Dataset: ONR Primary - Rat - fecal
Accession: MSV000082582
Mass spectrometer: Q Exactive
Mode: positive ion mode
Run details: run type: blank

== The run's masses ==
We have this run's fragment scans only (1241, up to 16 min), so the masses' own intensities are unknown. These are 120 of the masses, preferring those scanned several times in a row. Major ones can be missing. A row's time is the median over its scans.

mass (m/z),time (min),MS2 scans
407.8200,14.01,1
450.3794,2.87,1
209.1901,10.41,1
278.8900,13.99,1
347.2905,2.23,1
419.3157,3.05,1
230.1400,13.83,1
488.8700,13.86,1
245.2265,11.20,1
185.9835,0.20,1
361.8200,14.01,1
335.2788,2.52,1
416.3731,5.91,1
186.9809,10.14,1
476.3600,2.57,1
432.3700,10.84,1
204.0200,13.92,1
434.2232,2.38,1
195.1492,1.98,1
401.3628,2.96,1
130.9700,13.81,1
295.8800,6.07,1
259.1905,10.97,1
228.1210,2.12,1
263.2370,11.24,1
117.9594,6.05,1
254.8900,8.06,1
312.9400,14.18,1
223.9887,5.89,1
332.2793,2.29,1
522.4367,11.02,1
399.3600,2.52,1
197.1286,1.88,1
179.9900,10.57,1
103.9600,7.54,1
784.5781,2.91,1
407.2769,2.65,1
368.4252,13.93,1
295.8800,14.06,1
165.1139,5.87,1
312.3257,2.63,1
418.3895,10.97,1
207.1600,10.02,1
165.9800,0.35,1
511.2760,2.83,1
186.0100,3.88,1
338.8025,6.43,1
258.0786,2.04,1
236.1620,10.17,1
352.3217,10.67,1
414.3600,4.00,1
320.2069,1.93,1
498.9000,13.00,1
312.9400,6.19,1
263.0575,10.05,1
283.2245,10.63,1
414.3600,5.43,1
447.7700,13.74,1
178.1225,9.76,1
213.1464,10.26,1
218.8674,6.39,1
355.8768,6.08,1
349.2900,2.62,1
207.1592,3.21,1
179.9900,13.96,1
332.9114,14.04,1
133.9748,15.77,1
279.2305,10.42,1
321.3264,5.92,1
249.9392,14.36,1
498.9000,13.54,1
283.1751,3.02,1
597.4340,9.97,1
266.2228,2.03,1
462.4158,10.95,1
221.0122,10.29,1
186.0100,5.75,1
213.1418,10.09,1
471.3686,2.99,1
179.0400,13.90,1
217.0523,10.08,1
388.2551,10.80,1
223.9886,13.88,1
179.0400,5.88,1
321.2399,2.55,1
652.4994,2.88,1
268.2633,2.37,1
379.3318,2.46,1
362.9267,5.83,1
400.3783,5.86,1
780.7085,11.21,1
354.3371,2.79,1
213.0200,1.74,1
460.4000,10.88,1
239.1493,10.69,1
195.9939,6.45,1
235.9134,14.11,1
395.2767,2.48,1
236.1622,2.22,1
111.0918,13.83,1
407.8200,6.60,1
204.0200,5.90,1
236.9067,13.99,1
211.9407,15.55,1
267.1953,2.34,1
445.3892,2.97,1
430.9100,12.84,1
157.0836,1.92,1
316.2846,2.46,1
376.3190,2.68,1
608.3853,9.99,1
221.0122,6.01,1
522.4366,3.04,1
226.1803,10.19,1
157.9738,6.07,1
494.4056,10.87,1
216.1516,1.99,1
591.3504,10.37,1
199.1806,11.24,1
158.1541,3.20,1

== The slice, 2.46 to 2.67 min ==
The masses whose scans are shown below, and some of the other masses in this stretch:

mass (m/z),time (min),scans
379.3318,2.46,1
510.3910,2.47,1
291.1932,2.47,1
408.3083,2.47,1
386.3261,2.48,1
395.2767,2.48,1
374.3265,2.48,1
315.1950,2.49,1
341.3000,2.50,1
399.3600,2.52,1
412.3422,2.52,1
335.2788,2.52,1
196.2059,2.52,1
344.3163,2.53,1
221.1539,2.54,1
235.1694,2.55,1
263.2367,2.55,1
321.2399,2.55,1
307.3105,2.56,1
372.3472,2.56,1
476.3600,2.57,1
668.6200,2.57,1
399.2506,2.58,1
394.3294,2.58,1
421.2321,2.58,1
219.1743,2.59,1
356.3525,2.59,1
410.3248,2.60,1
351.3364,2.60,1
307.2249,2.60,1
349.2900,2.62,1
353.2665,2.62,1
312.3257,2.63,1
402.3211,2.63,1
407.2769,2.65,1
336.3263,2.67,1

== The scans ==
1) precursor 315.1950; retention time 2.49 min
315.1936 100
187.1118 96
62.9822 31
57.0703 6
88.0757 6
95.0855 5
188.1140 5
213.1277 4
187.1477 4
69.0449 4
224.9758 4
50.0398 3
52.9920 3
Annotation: Low-mass fragments fit 95.0855 C7H11+, 88.0757 C4H10NO+, 57.0703 C4H9+. Formula: undetermined. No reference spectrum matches.

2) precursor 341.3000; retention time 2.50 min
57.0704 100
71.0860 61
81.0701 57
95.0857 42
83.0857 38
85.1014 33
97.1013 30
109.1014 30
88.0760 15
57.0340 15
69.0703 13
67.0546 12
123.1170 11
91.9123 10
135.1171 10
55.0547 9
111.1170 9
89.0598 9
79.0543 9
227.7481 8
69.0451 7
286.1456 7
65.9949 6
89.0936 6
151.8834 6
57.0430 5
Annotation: Low-mass fragments fit 135.1171 C10H15+, 123.1170 C9H15+, 111.1170 C8H15+, 109.1014 C8H13+, 97.1013 C7H13+, 95.0857 C7H11+, 89.0598 C4H9O2+, 88.0760 C4H10NO+, 85.1014 C6H13+, 83.0857 C6H11+, 81.0701 C6H9+, 79.0543 C6H7+, 71.0860 C5H11+, 69.0703 C5H9+, 69.0451 C3H5N2+, 67.0546 C5H7+, 57.0704 C4H9+, 57.0340 C3H5O+, 55.0547 C4H7+. Formula: undetermined. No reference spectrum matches.

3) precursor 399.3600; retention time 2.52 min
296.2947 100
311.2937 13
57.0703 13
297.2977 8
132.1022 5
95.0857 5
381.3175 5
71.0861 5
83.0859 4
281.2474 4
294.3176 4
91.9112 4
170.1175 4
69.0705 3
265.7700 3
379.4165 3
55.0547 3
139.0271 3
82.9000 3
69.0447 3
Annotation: Low-mass fragments fit 132.1022 C6H14NO2+, 95.0857 C7H11+, 57.0703 C4H9+. Formula: undetermined. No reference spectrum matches. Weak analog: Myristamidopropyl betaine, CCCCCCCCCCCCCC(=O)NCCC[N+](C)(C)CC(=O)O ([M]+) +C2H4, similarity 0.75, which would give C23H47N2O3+.

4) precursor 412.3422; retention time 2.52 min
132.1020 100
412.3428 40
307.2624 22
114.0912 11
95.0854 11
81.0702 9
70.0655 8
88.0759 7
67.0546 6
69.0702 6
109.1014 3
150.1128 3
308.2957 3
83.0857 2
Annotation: Ion formula C24H46NO4+; adduct and structure open. Estimated probability 1.00.
Fragment ions:
- m/z 67.0546 C5H7+
- m/z 69.0702 C5H9+
- m/z 70.0655 C4H8N+
- m/z 81.0702 C6H9+
- m/z 88.0759 C4H10NO+
- m/z 95.0854 C7H11+
- m/z 114.0912 C6H12NO+
- m/z 132.1020 C6H14NO2+
- m/z 307.2624 C20H35O2+ (loss of C4H11NO2)
- m/z 412.3428 C24H46NO4+ (precursor)

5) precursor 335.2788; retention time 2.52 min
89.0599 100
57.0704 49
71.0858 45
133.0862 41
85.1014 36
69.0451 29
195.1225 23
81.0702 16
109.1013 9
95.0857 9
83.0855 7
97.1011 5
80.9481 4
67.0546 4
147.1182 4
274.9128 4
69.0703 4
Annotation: [M+H]+ of C18H38O5; a weak lead is 2-[2-[2-(2-decoxyethoxy)ethoxy]ethoxy]ethanol, CCCCCCCCCCOCCOCCOCCOCCO or something close to it. Estimated probability 0.67. Class: Organooxygen compounds.
Fragment ions:
- m/z 57.0704 C4H9+
- m/z 67.0546 C5H7+
- m/z 71.0858 C5H11+
- m/z 81.0702 C6H9+
- m/z 83.0855 C6H11+
- m/z 85.1014 C6H13+
- m/z 95.0857 C7H11+
- m/z 97.1011 C7H13+
- m/z 109.1013 C8H13+
- m/z 195.1225 C8H19O5+ (loss of C10H20)

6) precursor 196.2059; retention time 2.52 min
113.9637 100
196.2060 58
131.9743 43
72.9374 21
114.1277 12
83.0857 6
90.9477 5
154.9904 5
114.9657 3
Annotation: Reads as inorganic or metal-containing ion. Estimated probability 0.80.

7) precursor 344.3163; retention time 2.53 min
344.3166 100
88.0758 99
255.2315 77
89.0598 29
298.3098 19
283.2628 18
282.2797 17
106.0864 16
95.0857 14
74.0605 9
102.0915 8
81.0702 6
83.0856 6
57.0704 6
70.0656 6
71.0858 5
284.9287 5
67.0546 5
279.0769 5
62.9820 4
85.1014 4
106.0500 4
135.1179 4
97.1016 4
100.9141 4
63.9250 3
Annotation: Ion formula C20H42NO3+; adduct and structure open. Estimated probability 0.99.
Chance of each structure for C20H41NO3 [M+H]+:
- CCCCCCCCCCCCCCCCCNC(CO)C(=O)O: 0.29
- N,N-bis(2-hydroxyethyl)hexadecanamide, CCCCCCCCCCCCCCCC(=O)N(CCO)CCO: 0.05
- something else: 0.66
Fragment ions:
- m/z 57.0704 C4H9+
- m/z 67.0546 C5H7+
- m/z 70.0656 C4H8N+
- m/z 71.0858 C5H11+
- m/z 74.0605 C3H8NO+
- m/z 81.0702 C6H9+
- m/z 83.0856 C6H11+
- m/z 85.1014 C6H13+
- m/z 88.0758 C4H10NO+
- m/z 95.0857 C7H11+
- m/z 97.1016 C7H13+
- m/z 102.0915 C5H12NO+
- m/z 106.0500 C3H8NO3+
- m/z 106.0864 C4H12NO2+
- m/z 135.1179 C10H15+
- m/z 255.2315 C16H31O2+ (loss of C4H11NO)
- m/z 282.2797 C18H36NO+ (loss of C2H6O2)
- m/z 283.2628 C18H35O2+ (loss of C2H7NO)
- m/z 298.3098 C19H40NO+ (loss of CH2O2)
- m/z 344.3166 C20H42NO3+ (precursor)

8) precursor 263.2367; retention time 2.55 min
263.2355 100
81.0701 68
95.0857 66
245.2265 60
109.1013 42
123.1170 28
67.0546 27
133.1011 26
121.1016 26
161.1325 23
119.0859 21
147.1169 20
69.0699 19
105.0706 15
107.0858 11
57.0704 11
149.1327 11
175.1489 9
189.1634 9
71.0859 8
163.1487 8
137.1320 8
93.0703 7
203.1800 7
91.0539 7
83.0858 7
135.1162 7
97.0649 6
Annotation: Level 2: 2,4,6-Tri-tert-butylphenol | C18H30O | [M+H]+ | CC(C)(C)c1cc(C(C)(C)C)c(O)c(C(C)(C)C)c1.
Fragment ions:
- m/z 57.0704 C4H9+
- m/z 67.0546 C5H7+ (loss of C13H24O)
- m/z 69.0699 C5H9+ (loss of C13H22O)
- m/z 81.0701 C6H9+ (loss of C12H22O)
- m/z 83.0858 C6H11+ (loss of C12H20O)
- m/z 91.0539 C7H7+ (loss of C11H24O)
- m/z 93.0703 C7H9+ (loss of C11H22O)
- m/z 95.0857 C7H11+ (loss of C11H20O)
- m/z 105.0706 C8H9+ (loss of C10H22O)
- m/z 107.0858 C8H11+ (loss of C10H20O)
- m/z 109.1013 C8H13+ (loss of C10H18O)
- m/z 119.0859 C9H11+ (loss of C9H20O)
- m/z 121.1016 C9H13+ (loss of C9H18O)
- m/z 123.1170 C9H15+ (loss of C9H16O)
- m/z 133.1011 C10H13+ (loss of C8H18O)
- m/z 135.1162 C10H15+ (loss of C8H16O)
- m/z 147.1169 C11H15+ (loss of C7H16O)
- m/z 149.1327 C11H17+ (loss of C7H14O)
- m/z 161.1325 C12H17+ (loss of C6H14O)
- m/z 163.1487 C12H19+ (loss of C6H12O)
- m/z 175.1489 C13H19+ (loss of C5H12O)
- m/z 189.1634 C14H21+ (loss of C4H10O)
- m/z 245.2265 C18H29+ (loss of H2O)
- m/z 263.2355 C18H31O+ (precursor)

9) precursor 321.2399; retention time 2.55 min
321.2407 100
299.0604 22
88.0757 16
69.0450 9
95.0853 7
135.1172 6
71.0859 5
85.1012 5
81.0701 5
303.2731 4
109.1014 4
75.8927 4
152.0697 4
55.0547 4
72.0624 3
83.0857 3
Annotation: Reads as siloxane background ion. This scan alone may not settle the call. Estimated probability 0.93.

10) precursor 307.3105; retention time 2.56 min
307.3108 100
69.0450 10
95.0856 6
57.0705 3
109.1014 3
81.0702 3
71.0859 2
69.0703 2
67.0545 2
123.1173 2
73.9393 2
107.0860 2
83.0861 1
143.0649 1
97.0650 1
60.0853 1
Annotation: Best ion formula, uncertain: C20H39N2+. Estimated probability 0.71.
Fragment ions:
- m/z 57.0705 C4H9+
- m/z 67.0545 C5H7+
- m/z 69.0450 C3H5N2+
- m/z 69.0703 C5H9+
- m/z 71.0859 C5H11+
- m/z 81.0702 C6H9+
- m/z 83.0861 C6H11+
- m/z 95.0856 C7H11+
- m/z 107.0860 C8H11+
- m/z 109.1014 C8H13+ (loss of C12H26N2)
- m/z 123.1173 C9H15+ (loss of C11H24N2)
- m/z 307.3108 C20H39N2+ (precursor)

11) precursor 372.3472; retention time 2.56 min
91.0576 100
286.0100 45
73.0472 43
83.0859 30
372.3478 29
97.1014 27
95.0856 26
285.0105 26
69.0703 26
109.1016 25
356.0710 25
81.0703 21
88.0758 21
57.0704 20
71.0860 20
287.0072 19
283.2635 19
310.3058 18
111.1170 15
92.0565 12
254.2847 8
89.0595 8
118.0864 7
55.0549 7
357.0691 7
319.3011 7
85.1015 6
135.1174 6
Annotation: Best ion formula, uncertain: C22H46NO3+. This spectrum alone may not be enough to confirm it. Some main peaks are unassigned, so the spectrum may be mixed.

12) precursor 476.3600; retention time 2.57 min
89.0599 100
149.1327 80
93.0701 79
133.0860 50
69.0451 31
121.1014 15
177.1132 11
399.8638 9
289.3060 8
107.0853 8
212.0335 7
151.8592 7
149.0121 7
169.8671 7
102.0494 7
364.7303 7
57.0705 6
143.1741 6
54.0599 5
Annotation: Low-mass fragments fit 149.1327 C11H17+, 133.0860 C6H13O3+, 121.1014 C9H13+, 107.0853 C8H11+, 93.0701 C7H9+, 89.0599 C4H9O2+, 69.0451 C3H5N2+, 57.0705 C4H9+. Often a marker: 133.0860 (polyethylene glycol unit), 89.0599 (polyethylene glycol unit); isomers are possible. Ranked ion formulas (unconfirmed): C25H50NO7+, score 0.10. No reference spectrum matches.

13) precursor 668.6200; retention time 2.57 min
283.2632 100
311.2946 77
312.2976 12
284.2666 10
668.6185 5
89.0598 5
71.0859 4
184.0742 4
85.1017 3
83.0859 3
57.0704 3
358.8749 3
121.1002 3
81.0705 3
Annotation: Best ion formula, uncertain: C41H82NO5+.
Fragment ions:
- m/z 283.2632 C18H35O2+
- m/z 311.2946 C20H39O2+
- m/z 668.6185 C41H82NO5+ (precursor)

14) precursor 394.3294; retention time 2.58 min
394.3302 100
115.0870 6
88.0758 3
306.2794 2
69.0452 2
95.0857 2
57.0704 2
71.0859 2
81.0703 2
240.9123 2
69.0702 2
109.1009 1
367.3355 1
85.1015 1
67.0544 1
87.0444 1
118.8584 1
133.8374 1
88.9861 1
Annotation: Low-mass fragments fit 115.0870 C5H11N2O+, 109.1009 C8H13+, 95.0857 C7H11+, 88.0758 C4H10NO+, 87.0444 C4H7O2+, 85.1015 C6H13+, 81.0703 C6H9+, 71.0859 C5H11+, 69.0702 C5H9+, 69.0452 C3H5N2+, 67.0544 C5H7+, 57.0704 C4H9+. Formula: undetermined. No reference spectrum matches.

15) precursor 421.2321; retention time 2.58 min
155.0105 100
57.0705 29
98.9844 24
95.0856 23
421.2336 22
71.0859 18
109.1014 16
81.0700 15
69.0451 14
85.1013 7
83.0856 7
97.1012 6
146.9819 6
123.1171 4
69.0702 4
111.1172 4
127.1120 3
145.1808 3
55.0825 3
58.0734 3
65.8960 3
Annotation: [M+Na]+ of C18H39O7P, probably Tri(butoxyethyl)phosphate, CCCCOCCOP(=O)(OCCOCCCC)OCCOCCCC. This scan alone may not settle the call. Estimated probability 0.74.
Chance of each structure for C18H39O7P [M+Na]+:
- Tri(butoxyethyl)phosphate, CCCCOCCOP(=O)(OCCOCCCC)OCCOCCCC: 0.74
- something else: 0.26
Fragment ions:
- m/z 57.0705 C4H9+
- m/z 69.0702 C5H9+
- m/z 71.0859 C5H11+
- m/z 81.0700 C6H9+
- m/z 83.0856 C6H11+
- m/z 85.1013 C6H13+
- m/z 95.0856 C7H11+
- m/z 97.1012 C7H13+
- m/z 109.1014 C8H13+
- m/z 123.1171 C9H15+
- m/z 146.9819 C2H5NaO4P+
- m/z 421.2336 C18H39NaO7P+ (precursor)

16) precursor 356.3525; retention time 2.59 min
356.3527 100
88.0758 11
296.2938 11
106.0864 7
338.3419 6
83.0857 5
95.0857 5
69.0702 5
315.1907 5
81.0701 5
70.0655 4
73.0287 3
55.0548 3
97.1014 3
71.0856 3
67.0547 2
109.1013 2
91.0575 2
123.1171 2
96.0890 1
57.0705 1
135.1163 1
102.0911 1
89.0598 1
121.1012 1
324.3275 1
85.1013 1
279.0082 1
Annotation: Ion formula C22H46NO2+; adduct and structure open. Estimated probability 1.00.
Fragment ions:
- m/z 55.0548 C4H7+
- m/z 57.0705 C4H9+
- m/z 67.0547 C5H7+
- m/z 69.0702 C5H9+
- m/z 71.0856 C5H11+
- m/z 73.0287 C3H5O2+
- m/z 81.0701 C6H9+
- m/z 83.0857 C6H11+
- m/z 85.1013 C6H13+
- m/z 95.0857 C7H11+
- m/z 97.1014 C7H13+
- m/z 109.1013 C8H13+
- m/z 121.1012 C9H13+
- m/z 123.1171 C9H15+
- m/z 135.1163 C10H15+
- m/z 296.2938 C19H38NO+ (loss of C3H8O)
- m/z 324.3275 C21H42NO+ (loss of CH4O)
- m/z 338.3419 C22H44NO+ (loss of H2O)
- m/z 356.3527 C22H46NO2+ (precursor)

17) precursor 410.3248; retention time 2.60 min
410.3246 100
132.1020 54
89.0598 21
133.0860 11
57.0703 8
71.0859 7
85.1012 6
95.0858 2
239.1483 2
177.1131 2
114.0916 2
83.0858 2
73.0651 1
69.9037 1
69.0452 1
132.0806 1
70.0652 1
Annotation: Low-mass fragments fit 133.0860 C6H13O3+, 132.1020 C6H14NO2+, 89.0598 C4H9O2+, 85.1012 C6H13+, 71.0859 C5H11+, 57.0703 C4H9+. Often a marker: 133.0860 (polyethylene glycol unit), 89.0598 (polyethylene glycol unit); isomers are possible. Formula: undetermined. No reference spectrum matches.

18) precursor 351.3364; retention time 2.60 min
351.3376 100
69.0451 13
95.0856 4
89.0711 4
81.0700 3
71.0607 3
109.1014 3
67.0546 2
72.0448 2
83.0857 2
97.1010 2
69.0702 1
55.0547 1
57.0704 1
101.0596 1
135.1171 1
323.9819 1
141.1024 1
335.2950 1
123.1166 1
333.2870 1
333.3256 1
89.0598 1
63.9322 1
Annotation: Best formula C22H42N2O as [M+H]+; not identified further.
Fragment ions:
- m/z 55.0547 C4H7+
- m/z 57.0704 C4H9+
- m/z 67.0546 C5H7+
- m/z 69.0451 C3H5N2+
- m/z 69.0702 C5H9+
- m/z 71.0607 C3H7N2+
- m/z 72.0448 C3H6NO+
- m/z 81.0700 C6H9+
- m/z 83.0857 C6H11+
- m/z 89.0711 C3H9N2O+
- m/z 95.0856 C7H11+
- m/z 97.1010 C7H13+
- m/z 109.1014 C8H13+
- m/z 123.1166 C9H15+
- m/z 135.1171 C10H15+
- m/z 141.1024 C7H13N2O+
- m/z 333.3256 C22H41N2+ (loss of H2O)
- m/z 351.3376 C22H43N2O+ (precursor)

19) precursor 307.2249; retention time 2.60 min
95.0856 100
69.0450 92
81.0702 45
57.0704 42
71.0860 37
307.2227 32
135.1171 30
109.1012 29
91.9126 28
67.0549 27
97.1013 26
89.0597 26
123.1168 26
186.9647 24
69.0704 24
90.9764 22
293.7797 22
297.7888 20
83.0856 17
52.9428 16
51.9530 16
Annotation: Low-mass fragments fit 123.1168 C9H15+, 109.1012 C8H13+, 97.1013 C7H13+, 95.0856 C7H11+, 89.0597 C4H9O2+, 83.0856 C6H11+, 81.0702 C6H9+, 71.0860 C5H11+, 69.0704 C5H9+, 69.0450 C3H5N2+, 67.0549 C5H7+, 57.0704 C4H9+. Often a marker: 89.0597 (polyethylene glycol unit); isomers are possible. Formula: undetermined. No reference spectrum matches.

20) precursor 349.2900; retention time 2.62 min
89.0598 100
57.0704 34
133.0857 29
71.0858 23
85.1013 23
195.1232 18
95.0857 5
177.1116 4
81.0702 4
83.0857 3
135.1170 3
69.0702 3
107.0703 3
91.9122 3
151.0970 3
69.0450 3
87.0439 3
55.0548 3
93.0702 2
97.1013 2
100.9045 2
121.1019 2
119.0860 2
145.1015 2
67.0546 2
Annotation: Low-mass fragments fit 89.0598 C4H9O2+, 85.1013 C6H13+, 71.0858 C5H11+, 57.0704 C4H9+. Often a marker: 89.0598 (polyethylene glycol unit); isomers are possible. Formula: undetermined. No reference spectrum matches.

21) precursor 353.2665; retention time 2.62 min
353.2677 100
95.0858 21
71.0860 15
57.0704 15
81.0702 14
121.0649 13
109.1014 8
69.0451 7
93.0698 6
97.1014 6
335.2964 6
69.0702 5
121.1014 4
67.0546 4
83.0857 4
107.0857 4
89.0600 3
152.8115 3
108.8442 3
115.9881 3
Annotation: Low-mass fragments fit 121.1014 C9H13+, 121.0649 C8H9O+, 109.1014 C8H13+, 107.0857 C8H11+, 97.1014 C7H13+, 95.0858 C7H11+, 93.0698 C7H9+, 89.0600 C4H9O2+, 83.0857 C6H11+, 81.0702 C6H9+, 71.0860 C5H11+, 69.0702 C5H9+, 69.0451 C3H5N2+, 67.0546 C5H7+, 57.0704 C4H9+. Often a marker: 89.0600 (polyethylene glycol unit); isomers are possible. Ranked ion formulas (unconfirmed): C19H38NaO4+, score 0.13. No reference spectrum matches.

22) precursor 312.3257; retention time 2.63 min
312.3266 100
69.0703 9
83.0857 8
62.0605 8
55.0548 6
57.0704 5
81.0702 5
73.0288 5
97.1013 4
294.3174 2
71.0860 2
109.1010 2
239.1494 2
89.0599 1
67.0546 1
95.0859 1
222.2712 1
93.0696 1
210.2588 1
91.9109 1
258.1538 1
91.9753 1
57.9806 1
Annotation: C20H42NO+; most likely C20H41NO as [M+H]+. No structure assigned. Estimated probability 0.83.
Chance of each structure for C20H41NO [M+H]+:
- 2-[[(Z)-octadec-9-enyl]amino]ethanol, CCCCCCCCC=CCCCCCCCCNCCO: 0.46
- something else: 0.54
Fragment ions:
- m/z 55.0548 C4H7+
- m/z 57.0704 C4H9+
- m/z 62.0605 C2H8NO+
- m/z 67.0546 C5H7+
- m/z 69.0703 C5H9+
- m/z 71.0860 C5H11+
- m/z 81.0702 C6H9+
- m/z 83.0857 C6H11+
- m/z 93.0696 C7H9+
- m/z 95.0859 C7H11+
- m/z 97.1013 C7H13+
- m/z 109.1010 C8H13+
- m/z 312.3266 C20H42NO+ (precursor)

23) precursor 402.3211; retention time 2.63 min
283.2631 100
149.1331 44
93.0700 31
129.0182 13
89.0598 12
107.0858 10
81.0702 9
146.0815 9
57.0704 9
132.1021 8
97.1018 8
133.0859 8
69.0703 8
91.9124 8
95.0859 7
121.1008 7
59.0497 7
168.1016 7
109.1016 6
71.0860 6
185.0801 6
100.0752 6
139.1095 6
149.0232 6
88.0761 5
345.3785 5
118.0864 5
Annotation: Best ion formula, uncertain: C22H44NO5+. Estimated probability 0.65.
Fragment ions:
- m/z 57.0704 C4H9+
- m/z 59.0497 C3H7O+
- m/z 69.0703 C5H9+
- m/z 71.0860 C5H11+
- m/z 81.0702 C6H9+
- m/z 88.0761 C4H10NO+
- m/z 93.0700 C7H9+
- m/z 95.0859 C7H11+
- m/z 97.1018 C7H13+
- m/z 100.0752 C5H10NO+
- m/z 107.0858 C8H11+
- m/z 109.1016 C8H13+
- m/z 118.0864 C5H12NO2+
- m/z 121.1008 C9H13+
- m/z 129.0182 C5H5O4+
- m/z 132.1021 C6H14NO2+
- m/z 146.0815 C6H12NO3+
- m/z 149.1331 C11H17+
- m/z 168.1016 C9H14NO2+
- m/z 185.0801 C9H13O4+
- m/z 283.2631 C18H35O2+ (loss of C4H9NO3)

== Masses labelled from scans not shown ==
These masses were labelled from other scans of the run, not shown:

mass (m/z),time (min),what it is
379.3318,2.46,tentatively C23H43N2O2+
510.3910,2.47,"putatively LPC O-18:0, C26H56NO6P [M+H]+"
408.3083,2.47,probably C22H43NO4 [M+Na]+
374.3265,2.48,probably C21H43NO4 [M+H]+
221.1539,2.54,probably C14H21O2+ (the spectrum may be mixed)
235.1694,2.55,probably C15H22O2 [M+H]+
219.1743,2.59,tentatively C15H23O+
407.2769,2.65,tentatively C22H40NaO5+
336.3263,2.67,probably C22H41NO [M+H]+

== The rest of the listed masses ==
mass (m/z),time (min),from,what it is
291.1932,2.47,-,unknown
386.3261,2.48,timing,probably [M+H]+ of the molecule that gives 408.3083 (C22H43NO4)
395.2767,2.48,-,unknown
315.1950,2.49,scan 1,unknown
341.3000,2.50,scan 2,unknown
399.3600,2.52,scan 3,unknown
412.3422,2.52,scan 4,C24H46NO4+
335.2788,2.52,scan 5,"tentatively 2-[2-[2-(2-decoxyethoxy)ethoxy]ethoxy]ethanol or an isomer, C18H38O5 [M+H]+, usually a lab contaminant"
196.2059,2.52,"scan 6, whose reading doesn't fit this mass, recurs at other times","unknown (perhaps background, or a peak's tail)"
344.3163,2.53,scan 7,C20H42NO3+
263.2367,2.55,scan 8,"putatively 2,4,6-Tri-tert-butylphenol, C18H30O [M+H]+, usually a lab contaminant"
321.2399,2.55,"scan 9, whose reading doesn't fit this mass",unknown
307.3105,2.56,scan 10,tentatively C20H39N2+
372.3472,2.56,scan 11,tentatively C22H46NO3+ (the spectrum may be mixed)
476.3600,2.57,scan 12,unknown
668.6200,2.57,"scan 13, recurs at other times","tentatively C41H82NO5+ (perhaps background, or a peak's tail)"
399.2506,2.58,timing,"probably [M+H]+ of the molecule that gives 421.2321 (likely Tri(butoxyethyl)phosphate), usually a lab contaminant"
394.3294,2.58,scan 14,unknown
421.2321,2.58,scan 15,"likely Tri(butoxyethyl)phosphate, C18H39O7P [M+Na]+, usually a lab contaminant"
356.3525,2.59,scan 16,C22H46NO2+
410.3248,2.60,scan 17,unknown
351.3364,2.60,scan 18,probably C22H42N2O [M+H]+
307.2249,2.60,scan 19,unknown
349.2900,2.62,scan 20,unknown
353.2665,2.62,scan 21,unknown
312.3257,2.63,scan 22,probably C20H41NO [M+H]+
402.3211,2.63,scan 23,tentatively C22H44NO5+

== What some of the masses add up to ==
- At 2.47 min, 2 masses probably come from one molecule, C22H43NO4: 408.3083 [M+Na]+ and 386.3261 [M+H]+.
- At 2.58 min, 2 masses probably come from one molecule, likely Tri(butoxyethyl)phosphate (C18H39O7P), usually a lab contaminant: 421.2321 [M+Na]+ and 399.2506 [M+H]+.